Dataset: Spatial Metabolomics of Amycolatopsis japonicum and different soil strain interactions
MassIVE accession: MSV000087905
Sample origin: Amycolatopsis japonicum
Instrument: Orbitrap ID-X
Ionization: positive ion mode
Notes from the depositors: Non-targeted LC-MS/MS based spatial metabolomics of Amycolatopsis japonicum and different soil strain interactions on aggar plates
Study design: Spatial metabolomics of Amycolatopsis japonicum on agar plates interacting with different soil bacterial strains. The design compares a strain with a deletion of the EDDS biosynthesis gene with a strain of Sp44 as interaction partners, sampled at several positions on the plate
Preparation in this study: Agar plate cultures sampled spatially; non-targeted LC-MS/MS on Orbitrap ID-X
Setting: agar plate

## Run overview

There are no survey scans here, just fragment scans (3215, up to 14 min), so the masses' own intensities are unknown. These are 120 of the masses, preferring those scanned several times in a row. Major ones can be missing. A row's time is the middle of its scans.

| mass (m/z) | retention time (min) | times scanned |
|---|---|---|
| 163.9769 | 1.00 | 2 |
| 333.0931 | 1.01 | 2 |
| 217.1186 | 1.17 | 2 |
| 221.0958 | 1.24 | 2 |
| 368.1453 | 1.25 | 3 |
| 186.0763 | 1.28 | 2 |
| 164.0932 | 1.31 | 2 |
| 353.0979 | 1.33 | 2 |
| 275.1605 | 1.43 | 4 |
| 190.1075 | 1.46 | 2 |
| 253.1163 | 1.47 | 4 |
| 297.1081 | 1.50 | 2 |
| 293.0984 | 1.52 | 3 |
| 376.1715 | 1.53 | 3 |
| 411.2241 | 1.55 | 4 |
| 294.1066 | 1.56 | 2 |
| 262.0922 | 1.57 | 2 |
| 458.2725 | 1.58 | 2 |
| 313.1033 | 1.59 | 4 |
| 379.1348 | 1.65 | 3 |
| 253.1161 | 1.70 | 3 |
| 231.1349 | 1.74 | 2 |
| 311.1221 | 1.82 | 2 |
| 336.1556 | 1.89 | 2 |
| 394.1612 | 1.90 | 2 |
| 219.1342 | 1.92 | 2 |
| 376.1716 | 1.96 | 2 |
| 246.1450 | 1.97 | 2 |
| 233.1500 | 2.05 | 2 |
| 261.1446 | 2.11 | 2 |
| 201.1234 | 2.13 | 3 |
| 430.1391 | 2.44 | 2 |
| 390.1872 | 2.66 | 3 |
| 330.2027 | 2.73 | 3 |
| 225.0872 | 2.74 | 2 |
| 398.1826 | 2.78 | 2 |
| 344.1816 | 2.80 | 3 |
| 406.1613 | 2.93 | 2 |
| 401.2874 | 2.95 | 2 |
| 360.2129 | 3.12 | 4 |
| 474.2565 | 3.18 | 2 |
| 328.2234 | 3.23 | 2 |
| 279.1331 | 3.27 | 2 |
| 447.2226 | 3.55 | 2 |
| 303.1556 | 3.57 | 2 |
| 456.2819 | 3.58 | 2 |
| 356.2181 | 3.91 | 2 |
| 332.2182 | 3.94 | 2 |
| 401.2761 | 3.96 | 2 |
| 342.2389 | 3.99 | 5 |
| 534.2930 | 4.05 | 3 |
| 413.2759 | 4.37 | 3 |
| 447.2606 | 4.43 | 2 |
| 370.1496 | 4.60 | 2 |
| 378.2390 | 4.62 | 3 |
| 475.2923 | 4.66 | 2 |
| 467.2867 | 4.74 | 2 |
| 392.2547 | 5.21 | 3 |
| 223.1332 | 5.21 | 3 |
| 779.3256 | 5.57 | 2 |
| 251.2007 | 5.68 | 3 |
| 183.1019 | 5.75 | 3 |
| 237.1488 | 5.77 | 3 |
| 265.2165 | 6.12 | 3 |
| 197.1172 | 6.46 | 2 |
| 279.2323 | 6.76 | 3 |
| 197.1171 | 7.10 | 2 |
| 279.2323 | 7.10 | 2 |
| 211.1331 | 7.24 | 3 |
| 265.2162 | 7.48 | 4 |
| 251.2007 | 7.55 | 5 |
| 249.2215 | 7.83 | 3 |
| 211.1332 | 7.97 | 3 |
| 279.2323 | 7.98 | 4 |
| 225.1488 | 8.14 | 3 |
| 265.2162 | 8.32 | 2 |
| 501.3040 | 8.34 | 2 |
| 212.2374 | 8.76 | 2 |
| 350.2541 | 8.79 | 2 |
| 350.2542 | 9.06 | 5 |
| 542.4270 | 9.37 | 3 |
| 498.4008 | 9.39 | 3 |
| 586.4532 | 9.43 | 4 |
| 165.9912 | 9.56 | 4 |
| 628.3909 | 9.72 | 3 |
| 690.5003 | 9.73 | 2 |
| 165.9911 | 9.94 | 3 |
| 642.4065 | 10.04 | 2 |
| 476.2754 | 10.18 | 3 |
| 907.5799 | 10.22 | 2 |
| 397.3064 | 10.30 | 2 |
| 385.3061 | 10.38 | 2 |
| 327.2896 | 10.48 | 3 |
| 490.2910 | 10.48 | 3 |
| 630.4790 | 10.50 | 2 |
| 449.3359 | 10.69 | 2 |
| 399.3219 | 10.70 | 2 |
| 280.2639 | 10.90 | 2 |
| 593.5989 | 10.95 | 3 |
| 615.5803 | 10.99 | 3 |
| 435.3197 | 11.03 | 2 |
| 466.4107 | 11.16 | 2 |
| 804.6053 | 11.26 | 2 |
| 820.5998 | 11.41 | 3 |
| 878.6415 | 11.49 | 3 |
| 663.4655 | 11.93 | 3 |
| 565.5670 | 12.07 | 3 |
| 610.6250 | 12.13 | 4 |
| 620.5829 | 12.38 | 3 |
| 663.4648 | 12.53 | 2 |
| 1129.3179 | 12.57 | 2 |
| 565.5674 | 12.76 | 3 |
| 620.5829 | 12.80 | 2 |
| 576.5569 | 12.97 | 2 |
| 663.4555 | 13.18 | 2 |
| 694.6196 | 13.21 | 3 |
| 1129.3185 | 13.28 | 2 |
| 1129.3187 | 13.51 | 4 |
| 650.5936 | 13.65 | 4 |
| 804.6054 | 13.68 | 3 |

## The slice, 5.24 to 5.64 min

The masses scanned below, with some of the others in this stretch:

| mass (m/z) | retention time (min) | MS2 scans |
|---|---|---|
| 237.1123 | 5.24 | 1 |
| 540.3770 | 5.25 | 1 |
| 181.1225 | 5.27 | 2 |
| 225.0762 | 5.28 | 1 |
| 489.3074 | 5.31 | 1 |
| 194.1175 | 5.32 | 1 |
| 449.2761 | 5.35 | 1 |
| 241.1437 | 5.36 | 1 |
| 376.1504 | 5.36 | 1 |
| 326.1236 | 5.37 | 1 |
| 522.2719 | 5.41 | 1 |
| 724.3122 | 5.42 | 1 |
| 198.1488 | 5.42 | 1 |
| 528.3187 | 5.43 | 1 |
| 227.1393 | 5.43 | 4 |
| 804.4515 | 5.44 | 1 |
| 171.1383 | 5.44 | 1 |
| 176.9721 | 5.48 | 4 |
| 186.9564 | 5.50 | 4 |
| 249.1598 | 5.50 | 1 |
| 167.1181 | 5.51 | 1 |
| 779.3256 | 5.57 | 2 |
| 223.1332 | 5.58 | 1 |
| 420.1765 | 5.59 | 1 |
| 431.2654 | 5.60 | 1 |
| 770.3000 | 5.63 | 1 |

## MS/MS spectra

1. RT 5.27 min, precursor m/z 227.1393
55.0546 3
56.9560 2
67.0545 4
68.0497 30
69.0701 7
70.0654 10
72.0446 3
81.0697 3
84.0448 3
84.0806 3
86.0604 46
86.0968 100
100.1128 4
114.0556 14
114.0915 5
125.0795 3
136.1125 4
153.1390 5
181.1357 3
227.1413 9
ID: [M+H]+ of C11H18N2O3. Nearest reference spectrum cyclo(L-Leu-L-4-Hyp), CC(C)CC1NC(=O)C2CC(O)CN2C1=O; the fit is partial, so an isomer is as likely.
Peaks: 68.0497 = C4H6N+ | 86.0604 = C4H8NO+ | 86.0968 = C5H12N+ | 114.0556 = C5H8NO2+ | 114.0915 = C6H12NO+ | 136.1125 = C9H14N+ (C2H5NO3 lost) | 153.1390 = C9H17N2+ (C2H2O3 lost) | 227.1413 = C11H19N2O3+ (precursor)

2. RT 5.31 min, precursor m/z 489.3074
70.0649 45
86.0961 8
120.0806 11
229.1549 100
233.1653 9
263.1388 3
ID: Ion formula C26H41N4O5+; adduct and structure open. Estimated probability 0.91. Likely class: Polypeptides.
Peaks: 70.0649 = C4H8N+ | 86.0961 = C5H12N+ | 120.0806 = C8H10N+ | 229.1549 = C11H21N2O3+ | 233.1653 = C14H21N2O+

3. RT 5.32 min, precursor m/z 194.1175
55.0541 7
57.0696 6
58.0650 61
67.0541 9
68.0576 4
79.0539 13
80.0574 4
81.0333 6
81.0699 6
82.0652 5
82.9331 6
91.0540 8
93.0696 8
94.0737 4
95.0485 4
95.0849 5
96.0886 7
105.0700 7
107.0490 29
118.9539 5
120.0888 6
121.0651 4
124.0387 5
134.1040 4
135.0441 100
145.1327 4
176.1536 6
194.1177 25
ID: Ion formula C11H16NO2+; adduct and structure open. Estimated probability 1.00.
Peaks: 55.0541 = C4H7+ | 57.0696 = C4H9+ | 58.0650 = C3H8N+ | 67.0541 = C5H7+ | 79.0539 = C6H7+ | 81.0333 = C5H5O+ | 81.0699 = C6H9+ | 82.0652 = C5H8N+ | 91.0540 = C7H7+ | 93.0696 = C7H9+ | 95.0485 = C6H7O+ (C5H9NO lost) | 95.0849 = C7H11+ (C4H5NO2 lost) | 105.0700 = C8H9+ (C3H7NO2 lost) | 107.0490 = C7H7O+ (C4H9NO lost) | 121.0651 = C8H9O+ (C3H7NO lost) | 124.0387 = C6H6NO2+ (C5H10 lost) | 135.0441 = C8H7O2+ (C3H9N lost) | 194.1177 = C11H16NO2+ (precursor)
Candidates for C11H16NO2 [M]+, with the chance of each: (4-carboxyphenyl)methyl-trimethylazanium, C[N+](C)(C)Cc1ccc(C(=O)O)cc1, p=33% | not listed, p=67%

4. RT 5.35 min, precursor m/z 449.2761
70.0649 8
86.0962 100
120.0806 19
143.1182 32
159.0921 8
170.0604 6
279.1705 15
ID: C23H37N4O5+; most likely C23H36N4O5 as [M+H]+. No structure assigned. Estimated probability 0.97. Likely class: Polypeptides.
Peaks: 70.0649 = C4H8N+ | 86.0962 = C5H12N+ | 120.0806 = C8H10N+ | 143.1182 = C7H15N2O+ | 159.0921 = C10H11N2+ | 170.0604 = C11H8NO+ | 279.1705 = C15H23N2O3+

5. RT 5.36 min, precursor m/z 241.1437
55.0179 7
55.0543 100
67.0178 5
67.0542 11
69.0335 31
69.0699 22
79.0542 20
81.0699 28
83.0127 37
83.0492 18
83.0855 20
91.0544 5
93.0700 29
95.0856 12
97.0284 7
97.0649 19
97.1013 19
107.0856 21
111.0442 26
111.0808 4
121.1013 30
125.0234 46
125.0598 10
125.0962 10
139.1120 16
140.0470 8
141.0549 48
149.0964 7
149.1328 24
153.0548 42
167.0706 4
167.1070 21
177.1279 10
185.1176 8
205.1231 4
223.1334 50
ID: C13H21O4+; most likely C13H20O4 as [M+H]+. No structure assigned. Estimated probability 1.00.
Peaks: 55.0179 = C3H3O+ | 55.0543 = C4H7+ | 67.0178 = C4H3O+ | 67.0542 = C5H7+ | 69.0335 = C4H5O+ | 69.0699 = C5H9+ | 79.0542 = C6H7+ | 81.0699 = C6H9+ | 83.0127 = C4H3O2+ | 83.0492 = C5H7O+ | 83.0855 = C6H11+ | 91.0544 = C7H7+ | 93.0700 = C7H9+ | 95.0856 = C7H11+ | 97.0284 = C5H5O2+ | 97.0649 = C6H9O+ | 97.1013 = C7H13+ | 107.0856 = C8H11+ | 111.0442 = C6H7O2+ | 111.0808 = C7H11O+ | 121.1013 = C9H13+ | 125.0234 = C6H5O3+ | 125.0598 = C7H9O2+ | 125.0962 = C8H13O+ | 139.1120 = C9H15O+ | 141.0549 = C7H9O3+ | 149.0964 = C10H13O+ (C3H8O3 lost) | 149.1328 = C11H17+ (C2H4O4 lost) | 153.0548 = C8H9O3+ (C5H12O lost) | 167.0706 = C9H11O3+ (C4H10O lost) | 167.1070 = C10H15O2+ (C3H6O2 lost) | 177.1279 = C12H17O+ (CH2O2 + H2O lost) | 185.1176 = C10H17O3+ (C3H4O lost) | 223.1334 = C13H19O3+ (H2O lost)
Candidates for C13H20O4 [M+H]+, with the chance of each: Violapyrone L, Cc1c(O)cc(CCCC(O)C(C)C)oc1=O, p=11% | Violapyrone F, Cc1c(O)cc(CCCCC(C)(C)O)oc1=O, p=4% | not listed, p=85%

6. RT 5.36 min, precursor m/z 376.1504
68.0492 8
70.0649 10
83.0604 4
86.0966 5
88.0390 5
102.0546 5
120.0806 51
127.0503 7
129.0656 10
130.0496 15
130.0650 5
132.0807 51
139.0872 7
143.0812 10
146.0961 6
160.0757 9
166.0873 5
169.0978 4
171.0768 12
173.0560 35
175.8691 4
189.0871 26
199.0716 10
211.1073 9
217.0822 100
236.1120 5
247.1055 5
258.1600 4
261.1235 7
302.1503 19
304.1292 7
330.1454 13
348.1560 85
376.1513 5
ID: C18H22N3O6+; most likely C18H21N3O6 as [M+H]+. No structure assigned. A better scan would help confirm this. Estimated probability 0.72.
Peaks: 68.0492 = C4H6N+ | 70.0649 = C4H8N+ | 83.0604 = C4H7N2+ | 86.0966 = C5H12N+ | 88.0390 = C3H6NO2+ | 102.0546 = C4H8NO2+ | 120.0806 = C8H10N+ | 127.0503 = C5H7N2O2+ | 129.0656 = C5H9N2O2+ | 130.0496 = C5H8NO3+ | 130.0650 = C9H8N+ | 132.0807 = C9H10N+ | 139.0872 = C7H11N2O+ | 143.0812 = C6H11N2O2+ | 146.0961 = C10H12N+ | 160.0757 = C10H10NO+ | 169.0978 = C8H13N2O2+ | 171.0768 = C7H11N2O3+ | 173.0560 = C6H9N2O4+ | 189.0871 = C7H13N2O4+ | 199.0716 = C8H11N2O4+ | 211.1073 = C10H15N2O3+ | 217.0822 = C8H13N2O5+ | 258.1600 = C15H20N3O+ | 261.1235 = C14H17N2O3+ | 302.1503 = C16H20N3O3+ (C2H2O3 lost) | 304.1292 = C15H18N3O4+ (C3H4O2 lost) | 330.1454 = C17H20N3O4+ (CH2O2 lost) | 348.1560 = C17H22N3O5+ (CO lost) | 376.1513 = C18H22N3O6+ (precursor)

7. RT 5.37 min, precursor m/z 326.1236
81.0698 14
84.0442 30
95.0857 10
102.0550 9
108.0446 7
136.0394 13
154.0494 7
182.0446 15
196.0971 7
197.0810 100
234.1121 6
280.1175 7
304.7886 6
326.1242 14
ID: C15H20NO7+; most likely C15H19NO7 as [M+H]+. No structure assigned. Estimated probability 0.94. Likely class: Carboxylic acids and derivatives.
Peaks: 81.0698 = C6H9+ | 84.0442 = C4H6NO+ | 95.0857 = C7H11+ | 102.0550 = C4H8NO2+ | 108.0446 = C6H6NO+ | 136.0394 = C7H6NO2+ | 154.0494 = C7H8NO3+ | 182.0446 = C8H8NO4+ | 196.0971 = C10H14NO3+ | 197.0810 = C10H13O4+ | 234.1121 = C13H16NO3+ (C2H4O4 lost) | 280.1175 = C14H18NO5+ (CH2O2 lost) | 326.1242 = C15H20NO7+ (precursor)

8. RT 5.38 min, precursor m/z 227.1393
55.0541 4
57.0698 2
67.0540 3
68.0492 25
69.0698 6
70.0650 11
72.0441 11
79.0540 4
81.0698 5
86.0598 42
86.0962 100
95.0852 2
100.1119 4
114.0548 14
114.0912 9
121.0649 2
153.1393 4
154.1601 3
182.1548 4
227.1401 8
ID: Tentative: cyclo(L-Leu-L-4-Hyp) (C11H18N2O3, [M+H]+), CC(C)CC1NC(=O)C2CC(O)CN2C1=O, or a close isomer.
Peaks: 67.0540 = C5H7+ | 68.0492 = C4H6N+ | 69.0698 = C5H9+ | 70.0650 = C4H8N+ | 72.0441 = C3H6NO+ | 81.0698 = C6H9+ | 86.0598 = C4H8NO+ | 86.0962 = C5H12N+ | 114.0548 = C5H8NO2+ | 114.0912 = C6H12NO+ | 153.1393 = C9H17N2+ (C2H2O3 lost) | 227.1401 = C11H19N2O3+ (precursor)

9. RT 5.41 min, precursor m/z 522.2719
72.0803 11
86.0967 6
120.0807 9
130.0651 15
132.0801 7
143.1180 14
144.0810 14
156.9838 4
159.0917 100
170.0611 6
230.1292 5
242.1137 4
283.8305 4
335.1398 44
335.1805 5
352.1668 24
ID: C28H36N5O5+; most likely C28H35N5O5 as [M+H]+. No structure assigned. Estimated probability 0.98. Likely class: Polypeptides.
Peaks: 72.0803 = C4H10N+ | 86.0967 = C5H12N+ | 120.0807 = C8H10N+ | 130.0651 = C9H8N+ | 132.0801 = C9H10N+ | 143.1180 = C7H15N2O+ | 144.0810 = C10H10N+ | 159.0917 = C10H11N2+ | 230.1292 = C13H16N3O+ | 242.1137 = C10H16N3O4+ | 335.1398 = C20H19N2O3+
Candidates for C28H35N5O5 [M+H]+, with the chance of each: CC(C)CC(N)C(=O)NCC(=O)NC(Cc1c[nH]c2ccccc12)C(=O)NC(Cc1ccccc1)C(=O)O (in silico), p=15% | not listed, p=85%

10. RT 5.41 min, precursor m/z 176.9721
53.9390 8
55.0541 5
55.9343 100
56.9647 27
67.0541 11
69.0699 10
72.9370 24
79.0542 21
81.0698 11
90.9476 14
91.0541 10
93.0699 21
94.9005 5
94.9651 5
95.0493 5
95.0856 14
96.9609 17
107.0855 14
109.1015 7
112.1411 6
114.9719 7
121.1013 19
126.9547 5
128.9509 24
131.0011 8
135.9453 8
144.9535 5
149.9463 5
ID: Reads as inorganic or metal-containing ion. Estimated probability 0.80.

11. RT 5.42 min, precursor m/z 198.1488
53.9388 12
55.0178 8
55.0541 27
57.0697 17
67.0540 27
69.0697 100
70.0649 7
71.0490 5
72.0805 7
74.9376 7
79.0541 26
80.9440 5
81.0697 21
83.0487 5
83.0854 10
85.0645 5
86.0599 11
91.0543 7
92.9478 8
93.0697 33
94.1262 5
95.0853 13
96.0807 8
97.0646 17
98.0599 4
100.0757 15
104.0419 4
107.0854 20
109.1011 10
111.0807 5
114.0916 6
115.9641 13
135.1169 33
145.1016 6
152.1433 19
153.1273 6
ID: Ion formula C11H20NO2+; adduct and structure open. Estimated probability 0.98.
Peaks: 55.0178 = C3H3O+ | 55.0541 = C4H7+ | 57.0697 = C4H9+ | 67.0540 = C5H7+ | 69.0697 = C5H9+ | 70.0649 = C4H8N+ | 71.0490 = C4H7O+ | 72.0805 = C4H10N+ | 79.0541 = C6H7+ | 81.0697 = C6H9+ | 83.0487 = C5H7O+ | 83.0854 = C6H11+ | 85.0645 = C5H9O+ | 86.0599 = C4H8NO+ | 91.0543 = C7H7+ | 93.0697 = C7H9+ | 95.0853 = C7H11+ | 96.0807 = C6H10N+ | 97.0646 = C6H9O+ | 98.0599 = C5H8NO+ | 100.0757 = C5H10NO+ (C6H10O lost) | 107.0854 = C8H11+ (C3H9NO2 lost) | 109.1011 = C8H13+ (C3H7NO2 lost) | 111.0807 = C7H11O+ (C4H9NO lost) | 114.0916 = C6H12NO+ (C5H8O lost) | 135.1169 = C10H15+ (CH5NO2 lost) | 145.1016 = C11H13+ (2 H2O + NH3 lost) | 152.1433 = C10H18N+ (CH2O2 lost) | 153.1273 = C10H17O+ (CH3NO lost)

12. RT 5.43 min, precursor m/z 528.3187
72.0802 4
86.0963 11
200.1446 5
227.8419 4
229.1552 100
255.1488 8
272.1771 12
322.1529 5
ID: Tentative composition C28H42N5O5+. Estimated probability 0.57.
Peaks: 72.0802 = C4H10N+ | 86.0963 = C5H12N+ | 229.1552 = C11H21N2O3+ | 255.1488 = C16H19N2O+ | 272.1771 = C18H24O2+•

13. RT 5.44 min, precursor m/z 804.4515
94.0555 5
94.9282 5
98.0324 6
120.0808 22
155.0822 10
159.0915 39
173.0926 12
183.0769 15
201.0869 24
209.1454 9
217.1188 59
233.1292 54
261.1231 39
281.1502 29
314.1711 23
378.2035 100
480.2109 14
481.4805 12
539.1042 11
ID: Low-mass fragments fit 159.0915 C10H11N2+, 120.0808 C8H10N+. No formula scored well. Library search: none.

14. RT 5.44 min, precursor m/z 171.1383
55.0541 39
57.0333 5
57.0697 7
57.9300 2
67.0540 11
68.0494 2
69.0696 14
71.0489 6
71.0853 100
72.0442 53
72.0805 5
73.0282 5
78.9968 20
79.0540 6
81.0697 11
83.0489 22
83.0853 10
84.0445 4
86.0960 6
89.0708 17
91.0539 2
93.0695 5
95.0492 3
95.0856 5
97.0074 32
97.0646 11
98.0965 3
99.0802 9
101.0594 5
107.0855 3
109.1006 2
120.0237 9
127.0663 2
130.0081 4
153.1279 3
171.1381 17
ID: C10H19O2+; most likely C10H18O2 as [M+H]+. No structure assigned. Estimated probability 0.93.
Peaks: 55.0541 = C4H7+ | 57.0333 = C3H5O+ | 57.0697 = C4H9+ | 67.0540 = C5H7+ | 69.0696 = C5H9+ | 71.0489 = C4H7O+ | 71.0853 = C5H11+ | 73.0282 = C3H5O2+ (C7H14 lost) | 79.0540 = C6H7+ | 81.0697 = C6H9+ (C4H10O2 lost) | 83.0489 = C5H7O+ (C5H12O lost) | 83.0853 = C6H11+ (C4H8O2 lost) | 93.0695 = C7H9+ | 95.0856 = C7H11+ (C3H8O2 lost) | 97.0646 = C6H9O+ (C4H10O lost) | 99.0802 = C6H11O+ (C4H8O lost) | 101.0594 = C5H9O2+ (C5H10 lost) | 171.1381 = C10H19O2+ (precursor)

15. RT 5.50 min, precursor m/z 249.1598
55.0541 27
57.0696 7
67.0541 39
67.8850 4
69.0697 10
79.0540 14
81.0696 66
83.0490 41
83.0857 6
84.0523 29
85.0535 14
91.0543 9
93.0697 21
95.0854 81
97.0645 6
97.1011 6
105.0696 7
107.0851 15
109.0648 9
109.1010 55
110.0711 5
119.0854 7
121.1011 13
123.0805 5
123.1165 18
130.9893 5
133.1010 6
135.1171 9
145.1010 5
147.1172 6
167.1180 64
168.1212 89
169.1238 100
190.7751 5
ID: Tentative composition C14H21N2O2+. A better scan would help confirm this. Estimated probability 0.82.
Peaks: 55.0541 = C4H7+ | 57.0696 = C4H9+ | 67.0541 = C5H7+ | 69.0697 = C5H9+ | 79.0540 = C6H7+ | 81.0696 = C6H9+ | 83.0490 = C5H7O+ | 83.0857 = C6H11+ | 91.0543 = C7H7+ | 93.0697 = C7H9+ | 95.0854 = C7H11+ | 97.0645 = C6H9O+ | 97.1011 = C7H13+ | 105.0696 = C8H9+ | 107.0851 = C8H11+ | 109.0648 = C7H9O+ | 109.1010 = C8H13+ | 119.0854 = C9H11+ | 121.1011 = C9H13+ | 123.0805 = C8H11O+ | 123.1165 = C9H15+ | 133.1010 = C10H13+ | 135.1171 = C10H15+ | 145.1010 = C11H13+ | 147.1172 = C11H15+ | 167.1180 = C9H15N2O+ (C5H6O lost)
Candidates for C14H20N2O2 [M+H]+, with the chance of each: Bohemamine H, CC=C(C)C(=O)NC1=CC(=O)C2(C)CCC(C)N12, p=30% | CC(C)=CC(=O)NC1=CC(=O)C2(C)CCC(C)N12, p=8% | C=CCN1CC2CN(C(=O)C3CC3C)CC2C1=O, p=5% | not listed, p=57%

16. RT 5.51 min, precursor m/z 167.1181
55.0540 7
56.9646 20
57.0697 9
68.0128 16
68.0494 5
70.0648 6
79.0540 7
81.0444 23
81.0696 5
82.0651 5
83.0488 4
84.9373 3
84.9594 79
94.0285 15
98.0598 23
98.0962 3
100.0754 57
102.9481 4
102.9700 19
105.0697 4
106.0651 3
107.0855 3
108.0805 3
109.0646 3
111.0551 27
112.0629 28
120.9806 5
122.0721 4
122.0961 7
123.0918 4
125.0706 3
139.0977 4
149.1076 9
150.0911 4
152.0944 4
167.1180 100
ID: C9H15N2O+; most likely C9H14N2O as [M+H]+. No structure assigned. Estimated probability 0.88.
Peaks: 55.0540 = C4H7+ | 57.0697 = C4H9+ | 68.0128 = C3H2NO+ (C6H13N lost) | 68.0494 = C4H6N+ (C5H9NO lost) | 70.0648 = C4H8N+ (C5H7NO lost) | 79.0540 = C6H7+ (C3H8N2O lost) | 81.0444 = C4H5N2+ (C5H10O lost) | 81.0696 = C6H9+ (C3H6N2O lost) | 82.0651 = C5H8N+ (C4H7NO lost) | 94.0285 = C5H4NO+ (C4H11N lost) | 98.0598 = C5H8NO+ (C4H7N lost) | 98.0962 = C6H12N+ (C3H3NO lost) | 100.0754 = C5H10NO+ (C4H5N lost) | 105.0697 = C8H9+ (CH6N2O lost) | 106.0651 = C7H8N+ (C2H7NO lost) | 111.0551 = C5H7N2O+ (C4H8 lost) | 122.0961 = C8H12N+ (CH3NO lost) | 123.0918 = C7H11N2+ (C2H4O lost) | 125.0706 = C6H9N2O+ (C3H6 lost) | 149.1076 = C9H13N2+ (H2O lost) | 150.0911 = C9H12NO+ (NH3 lost) | 167.1180 = C9H15N2O+ (precursor)

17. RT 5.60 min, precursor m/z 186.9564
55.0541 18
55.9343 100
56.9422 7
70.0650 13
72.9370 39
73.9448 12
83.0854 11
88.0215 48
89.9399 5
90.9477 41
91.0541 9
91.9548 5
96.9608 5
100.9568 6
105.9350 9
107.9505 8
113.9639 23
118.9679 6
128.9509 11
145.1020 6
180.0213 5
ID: Reads as inorganic or metal-containing ion. Estimated probability 0.80.

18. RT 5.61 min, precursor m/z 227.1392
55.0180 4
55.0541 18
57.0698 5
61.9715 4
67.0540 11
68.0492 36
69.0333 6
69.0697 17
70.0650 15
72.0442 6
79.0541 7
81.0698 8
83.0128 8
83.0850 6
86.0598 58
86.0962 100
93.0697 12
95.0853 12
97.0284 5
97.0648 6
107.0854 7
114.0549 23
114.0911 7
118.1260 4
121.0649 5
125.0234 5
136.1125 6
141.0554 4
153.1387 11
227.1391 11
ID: Tentatively cyclo(L-Leu-L-4-Hyp), CC(C)CC1NC(=O)C2CC(O)CN2C1=O or a related isomer (C11H18N2O3, [M+H]+). Estimated probability 0.68. Likely class: Carboxylic acids and derivatives.
Peaks: 55.0180 = C3H3O+ | 55.0541 = C4H7+ | 57.0698 = C4H9+ | 67.0540 = C5H7+ | 68.0492 = C4H6N+ | 69.0333 = C4H5O+ | 69.0697 = C5H9+ | 70.0650 = C4H8N+ | 72.0442 = C3H6NO+ | 79.0541 = C6H7+ | 81.0698 = C6H9+ | 83.0128 = C4H3O2+ | 83.0850 = C6H11+ | 86.0598 = C4H8NO+ | 86.0962 = C5H12N+ | 93.0697 = C7H9+ | 95.0853 = C7H11+ | 97.0284 = C5H5O2+ | 97.0648 = C6H9O+ | 107.0854 = C8H11+ | 114.0549 = C5H8NO2+ | 114.0911 = C6H12NO+ | 121.0649 = C8H9O+ | 125.0234 = C6H5O3+ | 136.1125 = C9H14N+ (C2H5NO3 lost) | 141.0554 = C7H9O3+ (C4H10N2 lost) | 153.1387 = C9H17N2+ (C2H2O3 lost) | 227.1391 = C11H19N2O3+ (precursor)
Candidates for C11H18N2O3 [M+H]+, with the chance of each: cyclo(L-Leu-L-4-Hyp), CC(C)CC1NC(=O)C2CC(O)CN2C1=O, p=41% | CC(C)CC1NC(=O)C2C(O)CCN2C1=O, p=26% | CCC(C)C1NC(=O)C2C(O)CCN2C1=O, p=5% | CCC(C)C1NC(=O)C2CCC(O)N2C1=O, p=4% | CC(C)CC1N=C(O)C2CCC(O)N2C1=O, p=3% | not listed, p=21%

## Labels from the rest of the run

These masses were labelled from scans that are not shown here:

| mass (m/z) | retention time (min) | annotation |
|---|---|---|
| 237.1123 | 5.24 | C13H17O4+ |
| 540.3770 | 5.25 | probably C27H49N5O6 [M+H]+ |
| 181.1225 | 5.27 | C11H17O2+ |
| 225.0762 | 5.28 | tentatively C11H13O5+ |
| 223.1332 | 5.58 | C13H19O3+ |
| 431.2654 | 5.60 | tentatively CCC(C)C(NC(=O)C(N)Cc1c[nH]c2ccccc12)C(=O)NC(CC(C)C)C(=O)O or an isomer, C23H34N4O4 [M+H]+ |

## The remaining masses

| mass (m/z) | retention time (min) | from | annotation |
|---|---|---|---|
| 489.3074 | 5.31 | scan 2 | C26H41N4O5+ |
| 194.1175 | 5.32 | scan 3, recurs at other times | C11H16NO2+ (perhaps background, or a peak's tail) |
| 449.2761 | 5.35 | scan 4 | probably C23H36N4O5 [M+H]+ |
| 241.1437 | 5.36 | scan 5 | probably C13H20O4 [M+H]+ |
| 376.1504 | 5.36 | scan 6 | probably C18H21N3O6 [M+H]+ |
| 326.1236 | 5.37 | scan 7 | probably C15H19NO7 [M+H]+ |
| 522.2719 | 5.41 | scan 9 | probably C28H35N5O5 [M+H]+ |
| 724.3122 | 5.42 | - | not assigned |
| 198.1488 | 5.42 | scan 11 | C11H20NO2+ |
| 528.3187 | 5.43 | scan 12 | tentatively C28H42N5O5+ |
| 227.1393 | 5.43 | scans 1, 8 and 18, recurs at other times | tentatively cyclo(L-Leu-L-4-Hyp) or an isomer, C11H18N2O3 [M+H]+ (perhaps background, or a peak's tail) |
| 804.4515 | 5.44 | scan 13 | not assigned |
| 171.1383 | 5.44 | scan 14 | probably C10H18O2 [M+H]+ |
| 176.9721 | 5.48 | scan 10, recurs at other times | probably an inorganic or metal-containing ion (perhaps background, or a peak's tail) |
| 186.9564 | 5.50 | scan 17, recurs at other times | probably an inorganic or metal-containing ion (perhaps background, or a peak's tail) |
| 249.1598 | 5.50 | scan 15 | tentatively C14H21N2O2+ |
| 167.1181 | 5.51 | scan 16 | probably C9H14N2O [M+H]+ |
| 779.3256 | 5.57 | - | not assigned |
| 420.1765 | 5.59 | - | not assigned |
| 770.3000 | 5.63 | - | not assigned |